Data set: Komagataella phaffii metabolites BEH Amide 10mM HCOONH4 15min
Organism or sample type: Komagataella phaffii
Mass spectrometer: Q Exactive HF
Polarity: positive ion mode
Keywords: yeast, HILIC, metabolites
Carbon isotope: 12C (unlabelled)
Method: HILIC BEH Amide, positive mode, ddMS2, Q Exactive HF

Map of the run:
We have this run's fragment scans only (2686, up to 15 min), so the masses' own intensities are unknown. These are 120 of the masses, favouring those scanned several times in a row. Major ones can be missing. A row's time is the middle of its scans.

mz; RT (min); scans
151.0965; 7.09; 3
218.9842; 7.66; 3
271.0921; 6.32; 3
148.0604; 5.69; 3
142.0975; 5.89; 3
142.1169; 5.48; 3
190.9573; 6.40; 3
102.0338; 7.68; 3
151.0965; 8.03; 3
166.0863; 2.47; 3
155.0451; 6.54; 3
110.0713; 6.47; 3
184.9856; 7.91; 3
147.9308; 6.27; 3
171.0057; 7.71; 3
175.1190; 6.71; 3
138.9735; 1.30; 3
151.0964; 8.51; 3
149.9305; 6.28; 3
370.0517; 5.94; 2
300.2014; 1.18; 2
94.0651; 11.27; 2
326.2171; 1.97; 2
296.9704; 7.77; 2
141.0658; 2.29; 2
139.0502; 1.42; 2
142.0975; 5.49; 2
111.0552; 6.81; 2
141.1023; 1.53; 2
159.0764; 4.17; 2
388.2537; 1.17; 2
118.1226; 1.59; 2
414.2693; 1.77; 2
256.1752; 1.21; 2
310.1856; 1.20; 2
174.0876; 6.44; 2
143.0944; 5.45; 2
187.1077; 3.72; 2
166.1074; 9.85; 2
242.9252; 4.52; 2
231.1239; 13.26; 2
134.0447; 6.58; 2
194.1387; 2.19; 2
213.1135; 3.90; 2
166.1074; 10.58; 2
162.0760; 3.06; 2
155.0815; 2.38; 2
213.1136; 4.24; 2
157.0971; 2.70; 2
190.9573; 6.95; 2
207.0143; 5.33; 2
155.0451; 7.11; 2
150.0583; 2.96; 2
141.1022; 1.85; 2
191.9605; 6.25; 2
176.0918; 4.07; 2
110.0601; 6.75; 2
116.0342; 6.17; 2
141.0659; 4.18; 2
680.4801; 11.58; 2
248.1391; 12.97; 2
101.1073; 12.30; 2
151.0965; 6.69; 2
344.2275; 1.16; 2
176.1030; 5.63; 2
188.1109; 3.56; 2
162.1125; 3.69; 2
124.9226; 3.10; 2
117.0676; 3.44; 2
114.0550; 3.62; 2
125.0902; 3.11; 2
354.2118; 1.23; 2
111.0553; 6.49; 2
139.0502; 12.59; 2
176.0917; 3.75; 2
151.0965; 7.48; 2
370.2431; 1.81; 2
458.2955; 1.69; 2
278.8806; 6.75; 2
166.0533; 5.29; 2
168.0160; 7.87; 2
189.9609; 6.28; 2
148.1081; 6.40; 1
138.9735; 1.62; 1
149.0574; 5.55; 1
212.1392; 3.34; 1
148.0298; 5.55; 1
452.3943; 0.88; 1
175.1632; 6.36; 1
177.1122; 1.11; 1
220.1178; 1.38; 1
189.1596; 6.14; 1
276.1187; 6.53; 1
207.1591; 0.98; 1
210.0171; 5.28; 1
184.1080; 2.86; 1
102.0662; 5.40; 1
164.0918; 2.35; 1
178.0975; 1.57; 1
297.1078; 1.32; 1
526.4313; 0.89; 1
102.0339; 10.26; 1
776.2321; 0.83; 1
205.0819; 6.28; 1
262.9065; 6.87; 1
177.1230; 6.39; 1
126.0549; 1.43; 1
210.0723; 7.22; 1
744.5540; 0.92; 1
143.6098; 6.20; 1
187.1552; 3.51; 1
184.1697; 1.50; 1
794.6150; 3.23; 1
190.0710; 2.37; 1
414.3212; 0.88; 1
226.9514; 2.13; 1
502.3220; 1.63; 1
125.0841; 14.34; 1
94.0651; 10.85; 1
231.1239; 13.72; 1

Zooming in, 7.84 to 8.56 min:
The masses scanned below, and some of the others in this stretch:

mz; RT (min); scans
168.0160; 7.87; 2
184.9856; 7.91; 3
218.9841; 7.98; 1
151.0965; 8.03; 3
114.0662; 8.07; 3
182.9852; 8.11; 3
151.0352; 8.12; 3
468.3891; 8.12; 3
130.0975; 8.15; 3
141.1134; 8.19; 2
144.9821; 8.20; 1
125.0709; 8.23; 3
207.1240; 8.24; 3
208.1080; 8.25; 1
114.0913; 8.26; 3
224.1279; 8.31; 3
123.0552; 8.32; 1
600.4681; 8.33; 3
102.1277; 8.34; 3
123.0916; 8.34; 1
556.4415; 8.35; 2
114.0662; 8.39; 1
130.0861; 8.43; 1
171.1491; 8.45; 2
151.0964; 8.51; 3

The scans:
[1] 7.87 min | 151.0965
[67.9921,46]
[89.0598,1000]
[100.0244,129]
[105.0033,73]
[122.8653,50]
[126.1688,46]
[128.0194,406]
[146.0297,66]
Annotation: Ion C6H15O4+, likely [M+H]+ of C6H14O4; structure open. (p = 0.96).
Ranked candidates for C6H14O4 [M+H]+:
Triethylene glycol, OCCOCCOCCO (61%)
other (39%)
Annotated peaks:
89.0598 C4H9O2+ (loss of C2H6O2)

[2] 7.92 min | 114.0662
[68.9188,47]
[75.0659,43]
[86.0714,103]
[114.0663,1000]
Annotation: Ion C4H8N3O+, likely [M+H]+ of C4H7N3O; structure open. (p = 0.98).
Ranked candidates for C4H7N3O [M+H]+:
Creatinine, CN1CC(=O)NC1=N (30%)
other (70%)
Annotated peaks:
86.0714 C3H8N3+ (loss of CO)
114.0663 C4H8N3O+ precursor

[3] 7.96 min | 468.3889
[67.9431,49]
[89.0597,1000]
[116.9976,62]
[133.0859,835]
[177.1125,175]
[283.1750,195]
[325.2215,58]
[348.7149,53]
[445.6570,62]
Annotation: Ion C24H54NO7+, likely [M+NH4]+ of C24H50O7; structure open. (p = 0.88).
Ranked candidates for C24H50O7 [M+NH4]+:
Hexaethylene glycol monododecyl ether, CCCCCCCCCCCCOCCOCCOCCOCCOCCOCCO (9%)
CCCCCCCCCCC(C)OCCOCCOCCOCCOCCOCCO (in silico) (5%)
CCCCCCCC(CCCC)OCCOCCOCCOCCOCCOCCO (4%)
other (82%)
Annotated peaks:
283.1750 C12H27O7+
325.2215 C15H33O7+

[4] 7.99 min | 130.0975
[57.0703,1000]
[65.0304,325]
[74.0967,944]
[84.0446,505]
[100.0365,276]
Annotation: Composition C5H12N3O+; not identified further. (p = 0.98).
Annotated peaks:
57.0703 C4H9+ (loss of CH3N3O)
74.0967 C4H12N+ (loss of CN2O)
84.0446 C4H6NO+ (loss of CH6N2)

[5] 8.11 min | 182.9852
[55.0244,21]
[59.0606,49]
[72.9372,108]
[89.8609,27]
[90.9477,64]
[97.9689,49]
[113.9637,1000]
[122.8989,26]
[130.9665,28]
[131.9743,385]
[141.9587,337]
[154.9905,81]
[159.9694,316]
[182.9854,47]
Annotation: Likely inorganic or metal-containing ion. (p = 0.80)

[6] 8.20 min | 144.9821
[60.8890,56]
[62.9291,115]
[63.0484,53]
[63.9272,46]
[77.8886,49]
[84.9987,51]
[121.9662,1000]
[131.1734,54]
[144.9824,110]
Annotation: Likely inorganic or metal-containing ion. (p = 0.65)

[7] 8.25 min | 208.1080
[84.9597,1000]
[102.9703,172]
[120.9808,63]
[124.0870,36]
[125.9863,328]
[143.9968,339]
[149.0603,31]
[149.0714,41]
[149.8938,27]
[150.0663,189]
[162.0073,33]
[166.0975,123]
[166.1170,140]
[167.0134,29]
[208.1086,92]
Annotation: Tentative composition C10H14N3O2+. The call may need more than this one scan. Much of the strong signal is not assigned to this ion.

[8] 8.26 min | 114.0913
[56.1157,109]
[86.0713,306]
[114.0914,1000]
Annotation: Tentative composition C6H12NO+. This scan alone may not settle the call.

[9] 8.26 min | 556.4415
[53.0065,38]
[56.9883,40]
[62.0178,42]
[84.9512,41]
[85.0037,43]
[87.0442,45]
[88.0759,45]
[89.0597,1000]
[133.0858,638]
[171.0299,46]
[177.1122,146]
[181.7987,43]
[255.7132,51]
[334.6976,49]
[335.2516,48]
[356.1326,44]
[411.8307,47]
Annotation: Tentatively Octaethylene glycol monododecyl ether, CCCCCCCCCCCCOCCOCCOCCOCCOCCOCCOCCOCCO or a related isomer (C28H58O9, [M+NH4]+). (p = 0.52).
Ranked candidates for C28H58O9 [M+NH4]+:
Octaethylene glycol monododecyl ether, CCCCCCCCCCCCOCCOCCOCCOCCOCCOCCOCCOCCO (44%)
other (56%)
Annotated peaks:
87.0442 C4H7O2+
89.0597 C4H9O2+
133.0858 C6H13O3+
177.1122 C8H17O4+

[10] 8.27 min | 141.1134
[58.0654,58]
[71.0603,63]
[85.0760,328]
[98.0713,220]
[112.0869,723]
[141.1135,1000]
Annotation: Neutral formula C6H12N4 ([M+H]+); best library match Methenamine, SMILES C1N2CN3CN(C2)CN1C3.
Annotated peaks:
58.0654 C3H8N+ (loss of C3H5N3)
71.0603 C3H7N2+ (loss of C3H6N2)
85.0760 C4H9N2+ (loss of C2H4N2)
98.0713 C4H8N3+ (loss of C2H5N)
112.0869 C5H10N3+ (loss of CH3N)
141.1135 C6H13N4+ precursor

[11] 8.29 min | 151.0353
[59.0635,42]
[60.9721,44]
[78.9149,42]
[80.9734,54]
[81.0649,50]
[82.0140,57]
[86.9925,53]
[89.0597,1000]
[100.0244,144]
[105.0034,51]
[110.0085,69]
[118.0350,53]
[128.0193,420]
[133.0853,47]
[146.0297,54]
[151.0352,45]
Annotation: Likely magnesium adduct ion: MgC5H7N2O2+. (p = 0.60)

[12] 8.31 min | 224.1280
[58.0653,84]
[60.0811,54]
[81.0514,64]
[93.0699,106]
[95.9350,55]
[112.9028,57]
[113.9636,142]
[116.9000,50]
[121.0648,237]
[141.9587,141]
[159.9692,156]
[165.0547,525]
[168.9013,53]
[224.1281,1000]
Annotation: Composition C12H18NO3+; not identified further. (p = 1.00).
Annotated peaks:
58.0653 C3H8N+
60.0811 C3H10N+
93.0699 C7H9+
121.0648 C8H9O+
165.0547 C9H9O3+ (loss of C3H9N)
224.1281 C12H18NO3+ precursor

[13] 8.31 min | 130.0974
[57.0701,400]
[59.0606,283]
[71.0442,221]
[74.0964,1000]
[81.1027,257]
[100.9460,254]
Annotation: Composition C5H12N3O+; not identified further. (p = 0.99).
Annotated peaks:
57.0701 C4H9+ (loss of CH3N3O)
59.0606 C2H7N2+ (loss of C3H5NO)
74.0964 C4H12N+ (loss of CN2O)

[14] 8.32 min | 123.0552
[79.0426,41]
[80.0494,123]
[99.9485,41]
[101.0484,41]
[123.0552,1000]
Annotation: Ion C6H7N2O+, likely [M+H]+ of C6H6N2O; structure open. (p = 0.98).
Ranked candidates for C6H6N2O [M+H]+:
Nicotinamide, NC(=O)c1cccnc1 (41%)
other (59%)
Annotated peaks:
79.0426 C5H5N+•
80.0494 C5H6N+ (loss of HNCO)
123.0552 C6H7N2O+ precursor

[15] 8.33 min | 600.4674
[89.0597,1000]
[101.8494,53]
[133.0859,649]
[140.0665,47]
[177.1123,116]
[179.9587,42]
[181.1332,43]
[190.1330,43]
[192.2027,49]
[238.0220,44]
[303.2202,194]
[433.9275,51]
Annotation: [M+NH4]+ of C30H62O10: Polidocanol, CCCCCCCCCCCCOCCOCCOCCOCCOCCOCCOCCOCCOCCO, or an isomer much like it. (p = 0.95). Class: Organooxygen compounds.
Ranked candidates for C30H62O10 [M+NH4]+:
Polidocanol, CCCCCCCCCCCCOCCOCCOCCOCCOCCOCCOCCOCCOCCO (42%)
other (58%)
Annotated peaks:
89.0597 C4H9O2+
133.0859 C6H13O3+
177.1123 C8H17O4+
303.2202 C19H29NO2+•

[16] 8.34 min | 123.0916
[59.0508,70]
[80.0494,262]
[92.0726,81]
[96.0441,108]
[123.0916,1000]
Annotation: Ion C7H11N2+, likely [M+H]+ of C7H10N2; structure open. (p = 0.98).
Annotated peaks:
80.0494 C5H6N+ (loss of C2H5N)
123.0916 C7H11N2+ precursor

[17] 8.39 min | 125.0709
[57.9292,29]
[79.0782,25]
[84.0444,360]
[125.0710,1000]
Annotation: Composition C6H9N2O+; not identified further. (p = 0.99).
Annotated peaks:
84.0444 C4H6NO+ (loss of C2H3N)
125.0710 C6H9N2O+ precursor

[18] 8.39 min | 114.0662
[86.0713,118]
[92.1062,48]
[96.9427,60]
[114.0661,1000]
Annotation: Ion C4H8N3O+, likely [M+H]+ of C4H7N3O; structure open. (p = 0.98).
Ranked candidates for C4H7N3O [M+H]+:
Creatinine, CN1CC(=O)NC1=N (23%)
other (77%)
Annotated peaks:
86.0713 C3H8N3+ (loss of CO)
114.0661 C4H8N3O+ precursor

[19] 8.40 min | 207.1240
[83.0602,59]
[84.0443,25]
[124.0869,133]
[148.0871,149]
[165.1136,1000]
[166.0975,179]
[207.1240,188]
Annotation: Ion C10H15N4O+, likely [M+H]+ of C10H14N4O; structure open. (p = 0.81).
Annotated peaks:
83.0602 C4H7N2+
124.0869 C6H10N3+ (loss of C4H5NO)
148.0871 C8H10N3+ (loss of C2H5NO)
165.1136 C8H13N4+ (loss of C2H2O)
166.0975 C8H12N3O+ (loss of C2H3N)
207.1240 C10H15N4O+ precursor

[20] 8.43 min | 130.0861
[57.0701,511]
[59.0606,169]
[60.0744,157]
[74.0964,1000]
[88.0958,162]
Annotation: Ion C6H12NO2+, likely [M+H]+ of C6H11NO2; structure open. (p = 0.79).
Annotated peaks:
57.0701 C4H9+ (loss of C2H3NO2)
74.0964 C4H12N+ (loss of C2O2)

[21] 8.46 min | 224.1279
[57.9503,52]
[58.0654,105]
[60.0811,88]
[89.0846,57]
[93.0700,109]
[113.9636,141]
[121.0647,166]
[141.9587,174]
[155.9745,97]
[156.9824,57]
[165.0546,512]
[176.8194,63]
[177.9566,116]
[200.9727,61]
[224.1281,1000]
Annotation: Composition C12H18NO3+; not identified further. (p = 1.00).
Annotated peaks:
58.0654 C3H8N+
60.0811 C3H10N+
93.0700 C7H9+
121.0647 C8H9O+
165.0546 C9H9O3+ (loss of C3H9N)
224.1281 C12H18NO3+ precursor

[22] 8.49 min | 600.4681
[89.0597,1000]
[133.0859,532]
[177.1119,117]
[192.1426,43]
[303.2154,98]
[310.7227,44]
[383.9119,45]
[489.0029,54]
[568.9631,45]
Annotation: [M+NH4]+ of C30H62O10: Polidocanol, CCCCCCCCCCCCOCCOCCOCCOCCOCCOCCOCCOCCOCCO, or an isomer much like it. (p = 0.96).
Ranked candidates for C30H62O10 [M+NH4]+:
Polidocanol, CCCCCCCCCCCCOCCOCCOCCOCCOCCOCCOCCOCCOCCO (43%)
other (57%)
Annotated peaks:
89.0597 C4H9O2+
133.0859 C6H13O3+
177.1119 C8H17O4+

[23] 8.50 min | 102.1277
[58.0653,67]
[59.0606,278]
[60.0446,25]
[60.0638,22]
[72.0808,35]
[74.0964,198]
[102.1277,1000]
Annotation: Composition C6H16N+; not identified further. (p = 0.97). Class: Organonitrogen compounds.
Annotated peaks:
58.0653 C3H8N+ (loss of C3H8)
72.0808 C4H10N+ (loss of C2H6)
74.0964 C4H12N+ (loss of C2H4)
102.1277 C6H16N+ precursor

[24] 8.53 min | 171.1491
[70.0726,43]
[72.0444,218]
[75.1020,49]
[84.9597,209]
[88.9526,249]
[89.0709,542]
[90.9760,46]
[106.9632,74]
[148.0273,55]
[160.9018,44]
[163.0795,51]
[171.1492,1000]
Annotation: Ion C9H19N2O+, likely [M+H]+ of C9H18N2O; structure open. (p = 0.74).
Ranked candidates for C9H18N2O [M+H]+:
3-Cyclohexyl-1,1-dimethylurea, CN(C)C(=O)NC1CCCCC1 (9%)
2-amino-N-cyclohexylpropanamide, CC(N)C(=O)NC1CCCCC1 (3%)
other (88%)
Annotated peaks:
72.0444 C3H6NO+ (loss of C6H13N)
89.0709 C3H9N2O+ (loss of C6H10)
171.1492 C9H19N2O+ precursor

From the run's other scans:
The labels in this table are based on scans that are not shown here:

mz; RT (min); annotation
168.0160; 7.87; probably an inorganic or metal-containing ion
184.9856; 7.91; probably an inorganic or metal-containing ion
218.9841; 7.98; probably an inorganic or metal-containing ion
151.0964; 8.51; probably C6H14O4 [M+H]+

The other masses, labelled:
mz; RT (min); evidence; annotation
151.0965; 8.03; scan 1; probably C6H14O4 [M+H]+
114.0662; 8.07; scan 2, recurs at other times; probably C4H7N3O [M+H]+ (perhaps background, or a peak's tail)
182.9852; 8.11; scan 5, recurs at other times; probably an inorganic or metal-containing ion (perhaps background, or a peak's tail)
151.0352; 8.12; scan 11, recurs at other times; probably a magnesium adduct ion (perhaps background, or a peak's tail)
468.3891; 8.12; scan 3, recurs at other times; probably C24H50O7 [M+NH4]+ (perhaps background, or a peak's tail)
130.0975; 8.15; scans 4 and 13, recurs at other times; C5H12N3O+ (perhaps background, or a peak's tail)
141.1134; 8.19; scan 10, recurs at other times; putatively Methenamine, C6H12N4 [M+H]+, usually a lab contaminant (perhaps background, or a peak's tail)
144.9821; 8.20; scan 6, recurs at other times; probably an inorganic or metal-containing ion (perhaps background, or a peak's tail)
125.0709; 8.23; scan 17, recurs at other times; C6H9N2O+ (perhaps background, or a peak's tail)
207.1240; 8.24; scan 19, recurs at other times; probably C10H14N4O [M+H]+ (perhaps background, or a peak's tail)
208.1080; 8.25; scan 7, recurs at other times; tentatively C10H14N3O2+ (the spectrum may be mixed) (perhaps background, or a peak's tail)
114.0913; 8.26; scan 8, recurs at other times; tentatively C6H12NO+ (perhaps background, or a peak's tail)
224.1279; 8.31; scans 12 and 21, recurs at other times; C12H18NO3+ (perhaps background, or a peak's tail)
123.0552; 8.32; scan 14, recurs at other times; probably C6H6N2O [M+H]+ (perhaps background, or a peak's tail)
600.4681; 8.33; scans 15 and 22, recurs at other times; Polidocanol or an isomer, C30H62O10 [M+NH4]+, usually a lab contaminant (perhaps background, or a peak's tail)
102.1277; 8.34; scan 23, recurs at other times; C6H16N+ (perhaps background, or a peak's tail)
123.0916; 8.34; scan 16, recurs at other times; probably C7H10N2 [M+H]+ (perhaps background, or a peak's tail)
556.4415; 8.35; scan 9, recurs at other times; tentatively Octaethylene glycol monododecyl ether or an isomer, C28H58O9 [M+NH4]+, usually a lab contaminant (perhaps background, or a peak's tail)
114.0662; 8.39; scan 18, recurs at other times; probably C4H7N3O [M+H]+ (perhaps background, or a peak's tail)
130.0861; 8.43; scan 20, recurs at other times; probably C6H11NO2 [M+H]+ (perhaps background, or a peak's tail)
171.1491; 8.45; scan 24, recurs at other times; probably C9H18N2O [M+H]+ (perhaps background, or a peak's tail)